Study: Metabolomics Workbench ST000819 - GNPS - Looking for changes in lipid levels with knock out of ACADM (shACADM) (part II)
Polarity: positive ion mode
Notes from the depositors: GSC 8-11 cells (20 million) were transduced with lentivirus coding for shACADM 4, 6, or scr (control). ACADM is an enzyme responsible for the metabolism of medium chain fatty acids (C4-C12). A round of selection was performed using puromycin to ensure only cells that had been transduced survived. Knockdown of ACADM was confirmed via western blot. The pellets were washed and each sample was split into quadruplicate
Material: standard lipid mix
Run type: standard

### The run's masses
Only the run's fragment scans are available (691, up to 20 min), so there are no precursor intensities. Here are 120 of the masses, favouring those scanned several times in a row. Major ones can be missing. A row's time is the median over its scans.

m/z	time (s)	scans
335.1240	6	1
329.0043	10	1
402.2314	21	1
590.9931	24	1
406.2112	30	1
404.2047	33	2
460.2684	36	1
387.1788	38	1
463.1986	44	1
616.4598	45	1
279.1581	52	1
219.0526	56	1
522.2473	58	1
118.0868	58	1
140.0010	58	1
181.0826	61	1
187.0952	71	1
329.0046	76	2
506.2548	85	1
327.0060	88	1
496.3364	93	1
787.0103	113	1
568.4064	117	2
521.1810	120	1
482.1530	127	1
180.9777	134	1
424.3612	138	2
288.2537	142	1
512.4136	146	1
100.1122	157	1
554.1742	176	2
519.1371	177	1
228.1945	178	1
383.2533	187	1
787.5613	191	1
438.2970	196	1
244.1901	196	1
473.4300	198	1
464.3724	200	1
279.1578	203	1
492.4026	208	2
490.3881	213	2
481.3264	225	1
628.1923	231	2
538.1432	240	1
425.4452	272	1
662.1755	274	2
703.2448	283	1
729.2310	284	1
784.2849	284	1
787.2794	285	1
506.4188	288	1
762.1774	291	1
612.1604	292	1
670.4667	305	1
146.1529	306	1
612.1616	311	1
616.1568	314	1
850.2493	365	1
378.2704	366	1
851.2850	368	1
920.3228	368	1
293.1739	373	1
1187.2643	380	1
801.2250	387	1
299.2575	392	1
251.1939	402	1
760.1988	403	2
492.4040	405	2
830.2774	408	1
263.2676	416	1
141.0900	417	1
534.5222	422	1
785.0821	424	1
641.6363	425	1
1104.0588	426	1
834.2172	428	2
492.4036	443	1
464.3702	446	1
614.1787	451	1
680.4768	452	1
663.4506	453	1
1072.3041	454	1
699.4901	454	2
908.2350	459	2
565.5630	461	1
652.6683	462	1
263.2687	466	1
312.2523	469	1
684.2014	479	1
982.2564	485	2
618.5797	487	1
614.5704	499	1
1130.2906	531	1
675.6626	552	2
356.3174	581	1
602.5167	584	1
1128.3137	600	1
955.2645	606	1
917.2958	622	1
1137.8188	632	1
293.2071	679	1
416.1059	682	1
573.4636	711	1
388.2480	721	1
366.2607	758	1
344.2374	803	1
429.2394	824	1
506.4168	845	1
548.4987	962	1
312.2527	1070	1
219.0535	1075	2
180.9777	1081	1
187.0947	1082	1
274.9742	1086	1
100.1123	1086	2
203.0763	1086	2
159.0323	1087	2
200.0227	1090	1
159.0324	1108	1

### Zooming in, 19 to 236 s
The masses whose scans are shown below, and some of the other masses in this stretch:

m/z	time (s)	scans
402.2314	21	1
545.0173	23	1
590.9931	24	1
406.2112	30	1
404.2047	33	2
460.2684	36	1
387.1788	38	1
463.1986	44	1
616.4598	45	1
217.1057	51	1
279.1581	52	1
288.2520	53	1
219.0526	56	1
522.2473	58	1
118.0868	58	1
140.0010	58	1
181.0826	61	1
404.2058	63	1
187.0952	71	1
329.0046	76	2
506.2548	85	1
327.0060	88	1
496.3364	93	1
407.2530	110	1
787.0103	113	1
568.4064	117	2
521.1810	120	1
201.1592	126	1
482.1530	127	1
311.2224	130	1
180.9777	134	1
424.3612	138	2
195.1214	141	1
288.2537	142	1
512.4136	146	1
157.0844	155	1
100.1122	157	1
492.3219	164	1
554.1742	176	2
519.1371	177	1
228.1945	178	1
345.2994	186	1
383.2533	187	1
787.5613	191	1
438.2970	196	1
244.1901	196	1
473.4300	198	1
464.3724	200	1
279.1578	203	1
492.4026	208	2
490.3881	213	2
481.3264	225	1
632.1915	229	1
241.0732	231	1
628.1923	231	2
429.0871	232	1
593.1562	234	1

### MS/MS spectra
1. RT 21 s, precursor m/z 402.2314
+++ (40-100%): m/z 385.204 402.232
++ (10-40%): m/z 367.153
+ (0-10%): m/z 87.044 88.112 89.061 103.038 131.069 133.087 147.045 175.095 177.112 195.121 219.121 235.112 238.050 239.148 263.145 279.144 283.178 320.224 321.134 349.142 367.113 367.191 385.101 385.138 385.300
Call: Mass differences fit NH3 to 385.204. Candidate ion formulas, none certain: C16H36NO10+, score 0.51. If right, neutral C16H32O10, [M+NH4]+. Under C16H36NO10+: peaks explained: 385.204 C16H33O10+, 239.148 C10H23O6+, 219.121 C10H19O5+, 195.121 C8H19O5+, 177.112 C8H17O4+, 175.095 C8H15O4+, 131.069 C6H11O3+, 103.038 C4H7O3+, 87.044 C4H7O2+.

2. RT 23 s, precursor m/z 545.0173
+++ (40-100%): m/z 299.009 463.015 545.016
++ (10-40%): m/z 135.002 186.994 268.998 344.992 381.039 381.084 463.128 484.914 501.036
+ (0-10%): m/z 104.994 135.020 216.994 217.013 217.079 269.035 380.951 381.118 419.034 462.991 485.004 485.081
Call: Candidate ion formulas, none certain: C17H22O14PS2+, score 0.78. If right, neutral C17H21O14PS2, [M+H]+. Under C17H22O14PS2+: peaks explained: 462.991 C16H16O10PS2+, 381.084 C14H21O10S+, 381.039 C13H18O9PS+, 269.035 C15H10O3P+, 135.020 C4H8O3P+.

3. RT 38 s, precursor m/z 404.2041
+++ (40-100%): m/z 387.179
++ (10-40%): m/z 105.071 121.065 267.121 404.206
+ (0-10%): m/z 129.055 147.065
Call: Ion C22H30NO6+, likely [M+NH4]+ of C22H26O6; structure open.
Peaks:
- 121.065 C8H9O+
- 129.055 C6H9O3+
- 147.065 C6H11O4+
- 267.121 C14H19O5+
- 387.179 C22H27O6+ (loss of NH3)
- 404.206 precursor
Structure candidates for C22H26O6 [M+NH4]+, most likely first:
- Cc1ccc(C2OC3COC(c4ccc(C)cc4)OC3C(C(O)CO)O2)cc1 0.47
- Cc1cccc(C2OC3COC(c4cccc(C)c4)OC3C(C(O)CO)O2)c1 0.06
- Cc1ccccc1C1OC2COC(c3ccccc3C)OC2C(C(O)CO)O1 0.05
- Cc1ccc(C2OCC(C3OC(c4ccc(C)cc4)OC3C(O)CO)O2)cc1 0.04
- other 0.38

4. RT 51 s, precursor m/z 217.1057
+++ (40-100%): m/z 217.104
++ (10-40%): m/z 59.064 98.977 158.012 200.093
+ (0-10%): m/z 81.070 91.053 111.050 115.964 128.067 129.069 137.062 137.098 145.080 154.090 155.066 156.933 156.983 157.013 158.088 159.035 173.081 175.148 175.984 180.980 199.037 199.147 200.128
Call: Small ions: 129.069 C10H9+, 81.070 C6H9+.

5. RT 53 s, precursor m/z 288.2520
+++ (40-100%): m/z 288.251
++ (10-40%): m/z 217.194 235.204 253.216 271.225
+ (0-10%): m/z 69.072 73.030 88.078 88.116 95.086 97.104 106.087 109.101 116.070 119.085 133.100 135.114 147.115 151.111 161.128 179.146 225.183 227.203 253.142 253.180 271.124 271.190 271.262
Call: Ion formula C16H34NO3+; adduct and structure open.
Peaks:
- 109.101 C8H13+
- 119.085 C9H11+
- 133.100 C10H13+
- 147.115 C11H15+
- 151.111 C10H15O+
- 217.194 C16H25+
- 225.183 C14H25O2+
- 235.204 C16H27O+ (loss of 2 H2O + NH3)
- 253.216 C16H29O2+ (loss of H2O + NH3)
- 271.225 C16H31O3+ (loss of NH3)
- 288.251 precursor

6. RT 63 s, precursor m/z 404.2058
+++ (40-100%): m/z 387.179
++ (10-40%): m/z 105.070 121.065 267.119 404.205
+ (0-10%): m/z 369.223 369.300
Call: Ion C22H30NO6+, likely [M+NH4]+ of C22H26O6; structure open.
Peaks:
- 105.070 C8H9+
- 121.065 C8H9O+
- 387.179 C22H27O6+ (loss of NH3)
- 404.205 precursor
Structure candidates for C22H26O6 [M+NH4]+, most likely first:
- Cc1ccc(C2OC3COC(c4ccc(C)cc4)OC3C(C(O)CO)O2)cc1 0.47
- Cc1cccc(C2OC3COC(c4cccc(C)c4)OC3C(C(O)CO)O2)c1 0.06
- Cc1ccccc1C1OC2COC(c3ccccc3C)OC2C(C(O)CO)O1 0.05
- Cc1ccc(C2OCC(C3OC(c4ccc(C)cc4)OC3C(O)CO)O2)cc1 0.04
- other 0.38

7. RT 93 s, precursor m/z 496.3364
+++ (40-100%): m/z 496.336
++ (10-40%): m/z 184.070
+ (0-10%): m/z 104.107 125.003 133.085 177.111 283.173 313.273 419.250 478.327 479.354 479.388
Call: Ion formula C24H51NO7P+; adduct and structure open.

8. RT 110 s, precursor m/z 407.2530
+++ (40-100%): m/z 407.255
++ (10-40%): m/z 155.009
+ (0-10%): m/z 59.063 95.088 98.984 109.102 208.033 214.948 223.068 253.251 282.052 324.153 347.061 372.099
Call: Candidate ion formulas, none certain: C20H40O6P+, score 0.18.

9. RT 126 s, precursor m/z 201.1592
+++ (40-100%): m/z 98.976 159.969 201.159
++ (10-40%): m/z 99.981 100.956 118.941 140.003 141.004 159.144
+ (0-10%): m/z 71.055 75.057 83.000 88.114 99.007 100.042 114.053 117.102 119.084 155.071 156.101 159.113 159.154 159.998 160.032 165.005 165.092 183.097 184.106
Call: Mass differences fit C3H6 to 159.113. Small ions: 117.102 C5H13N2O+.

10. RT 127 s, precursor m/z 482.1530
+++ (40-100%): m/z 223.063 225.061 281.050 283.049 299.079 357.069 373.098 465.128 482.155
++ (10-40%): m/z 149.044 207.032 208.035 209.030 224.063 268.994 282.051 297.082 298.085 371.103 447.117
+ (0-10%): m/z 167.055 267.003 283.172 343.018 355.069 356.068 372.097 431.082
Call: Mass differences fit NH3 to 465.128, H2O + NH3 to 447.117.

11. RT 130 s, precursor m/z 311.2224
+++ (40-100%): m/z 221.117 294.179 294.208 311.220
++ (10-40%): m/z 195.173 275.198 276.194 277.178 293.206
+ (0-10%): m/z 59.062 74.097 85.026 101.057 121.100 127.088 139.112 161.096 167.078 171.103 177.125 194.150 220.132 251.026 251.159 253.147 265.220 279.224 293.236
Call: Tentative composition C18H31O4+.

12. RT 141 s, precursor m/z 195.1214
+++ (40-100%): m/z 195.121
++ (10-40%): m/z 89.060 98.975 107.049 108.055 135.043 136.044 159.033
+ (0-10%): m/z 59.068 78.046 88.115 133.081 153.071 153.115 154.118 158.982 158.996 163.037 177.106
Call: Small ions: 89.060 C4H9O2+.

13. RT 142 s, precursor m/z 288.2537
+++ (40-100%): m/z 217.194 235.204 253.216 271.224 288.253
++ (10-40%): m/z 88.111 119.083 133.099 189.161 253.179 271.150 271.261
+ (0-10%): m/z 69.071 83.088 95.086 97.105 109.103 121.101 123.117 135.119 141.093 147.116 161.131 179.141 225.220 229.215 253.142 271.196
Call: Small ions: 88.111 C5H14N+.

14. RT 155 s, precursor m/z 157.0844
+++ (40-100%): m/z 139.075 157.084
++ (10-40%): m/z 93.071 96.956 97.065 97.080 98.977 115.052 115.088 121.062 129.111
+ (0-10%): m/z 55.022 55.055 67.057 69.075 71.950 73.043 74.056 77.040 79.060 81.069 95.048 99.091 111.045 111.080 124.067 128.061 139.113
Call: Mass differences fit H2O to 139.075, CH2O2 to 111.080. Small ions: 99.091 C5H11N2+, 97.065 C6H9O+, 81.069 C6H9+.

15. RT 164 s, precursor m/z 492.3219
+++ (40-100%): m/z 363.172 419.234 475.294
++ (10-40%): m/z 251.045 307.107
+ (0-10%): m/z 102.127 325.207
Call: Likely bis(2,4-ditert-butylphenyl) hydrogen phosphate, CC(C)(C)c1ccc(OP(=O)(O)Oc2ccc(C(C)(C)C)cc2C(C)(C)C)c(C(C)(C)C)c1 (C28H43O4P, [M+NH4]+).
Peaks:
- 251.045 C12H12O4P+
- 307.107 C16H20O4P+
- 363.172 C20H28O4P+
- 419.234 C24H36O4P+ (loss of C4H11N)
- 475.294 C28H44O4P+ (loss of NH3)
Structure candidates for C28H43O4P [M+NH4]+, most likely first:
- bis(2,4-ditert-butylphenyl) hydrogen phosphate, CC(C)(C)c1ccc(OP(=O)(O)Oc2ccc(C(C)(C)C)cc2C(C)(C)C)c(C(C)(C)C)c1 0.73
- other 0.27

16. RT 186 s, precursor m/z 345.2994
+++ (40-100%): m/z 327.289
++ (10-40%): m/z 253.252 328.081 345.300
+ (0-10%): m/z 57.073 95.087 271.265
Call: Tentatively the lipid MG 17:0 (C20H40O4, [M+H]+).
Peaks:
- 253.252 C17H33O+ (loss of C3H8O3)
- 327.289 C20H39O3+ (loss of H2O)
- 345.300 precursor

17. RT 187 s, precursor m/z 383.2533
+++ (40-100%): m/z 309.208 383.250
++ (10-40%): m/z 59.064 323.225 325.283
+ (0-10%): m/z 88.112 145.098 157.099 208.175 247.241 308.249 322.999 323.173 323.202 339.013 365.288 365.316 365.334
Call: Comes out with scan 16, and the two masses fit one molecule, C20H40O4, as [M+H]+ there and [M+K]+ here. That would make the ion C20H40KO4+.

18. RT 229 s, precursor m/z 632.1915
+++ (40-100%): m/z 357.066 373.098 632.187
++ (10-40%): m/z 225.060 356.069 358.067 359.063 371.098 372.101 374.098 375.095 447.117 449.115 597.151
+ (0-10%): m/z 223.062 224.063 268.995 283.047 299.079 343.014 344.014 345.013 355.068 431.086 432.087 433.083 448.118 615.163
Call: Mass differences fit NH3 to 615.163. Candidate ion formulas, none certain: C25H34N3O16+, score 0.19.

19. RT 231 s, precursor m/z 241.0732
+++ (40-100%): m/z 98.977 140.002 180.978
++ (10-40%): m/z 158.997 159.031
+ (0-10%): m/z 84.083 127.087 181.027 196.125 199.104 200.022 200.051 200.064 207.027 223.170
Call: Reads as metal adduct ion.

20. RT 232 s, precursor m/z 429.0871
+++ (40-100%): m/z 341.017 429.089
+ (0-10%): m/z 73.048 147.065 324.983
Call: Reads as siloxane background ion.

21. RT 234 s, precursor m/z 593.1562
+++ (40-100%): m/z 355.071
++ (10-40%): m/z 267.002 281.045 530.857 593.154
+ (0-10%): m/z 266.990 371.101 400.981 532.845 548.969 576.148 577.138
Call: Reads as siloxane background ion.

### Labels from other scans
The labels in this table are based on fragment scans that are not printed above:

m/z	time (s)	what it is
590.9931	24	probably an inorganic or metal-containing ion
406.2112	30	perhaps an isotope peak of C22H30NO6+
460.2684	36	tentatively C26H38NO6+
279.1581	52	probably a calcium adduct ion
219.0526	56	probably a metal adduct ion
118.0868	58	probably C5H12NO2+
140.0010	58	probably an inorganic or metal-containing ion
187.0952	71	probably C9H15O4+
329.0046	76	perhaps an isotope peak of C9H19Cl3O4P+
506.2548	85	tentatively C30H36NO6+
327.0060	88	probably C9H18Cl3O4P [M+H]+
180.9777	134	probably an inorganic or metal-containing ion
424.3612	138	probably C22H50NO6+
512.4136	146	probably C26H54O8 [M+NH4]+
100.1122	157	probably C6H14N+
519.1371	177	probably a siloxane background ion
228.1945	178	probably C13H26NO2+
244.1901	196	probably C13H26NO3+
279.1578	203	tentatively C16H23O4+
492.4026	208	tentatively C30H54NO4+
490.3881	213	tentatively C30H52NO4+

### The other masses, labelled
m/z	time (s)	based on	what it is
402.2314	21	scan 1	unlabelled
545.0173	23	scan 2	unlabelled
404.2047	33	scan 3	probably C22H26O6 [M+NH4]+
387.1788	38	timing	probably [M+H]+ of the molecule that gives 404.2047 (C22H26O6)
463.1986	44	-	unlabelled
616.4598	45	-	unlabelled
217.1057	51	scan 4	unlabelled
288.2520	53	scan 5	C16H34NO3+
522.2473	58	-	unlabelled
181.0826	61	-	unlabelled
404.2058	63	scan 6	probably C22H26O6 [M+NH4]+
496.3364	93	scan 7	probably C24H51NO7P+
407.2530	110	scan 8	unlabelled
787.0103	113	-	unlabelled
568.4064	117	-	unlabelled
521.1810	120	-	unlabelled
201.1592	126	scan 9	unlabelled
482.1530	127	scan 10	unlabelled
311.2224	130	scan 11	tentatively C18H31O4+
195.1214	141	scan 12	unlabelled
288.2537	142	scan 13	unlabelled
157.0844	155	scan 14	unlabelled
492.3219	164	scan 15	likely bis(2,4-ditert-butylphenyl) hydrogen phosphate, C28H43O4P [M+NH4]+, usually a lab contaminant
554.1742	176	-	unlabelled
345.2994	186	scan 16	tentatively MG 17:0, C20H40O4 [M+H]+
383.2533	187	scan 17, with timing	probably [M+K]+ of the molecule that gives 345.2994 (tentatively MG 17:0)
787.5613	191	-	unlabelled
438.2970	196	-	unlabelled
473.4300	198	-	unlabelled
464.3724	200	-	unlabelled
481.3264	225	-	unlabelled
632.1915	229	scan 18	unlabelled
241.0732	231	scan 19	probably a metal adduct ion
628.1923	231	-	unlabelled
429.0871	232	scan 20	probably a siloxane background ion
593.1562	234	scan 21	probably a siloxane background ion

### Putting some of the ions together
- At 33 s, 2 masses probably come from one molecule, C22H26O6: 404.2047 [M+NH4]+ and 387.1788 [M+H]+.
- At 186 s, 2 masses probably come from one molecule, tentatively MG 17:0 (C20H40O4): 345.2994 [M+H]+ and 383.2533 [M+K]+.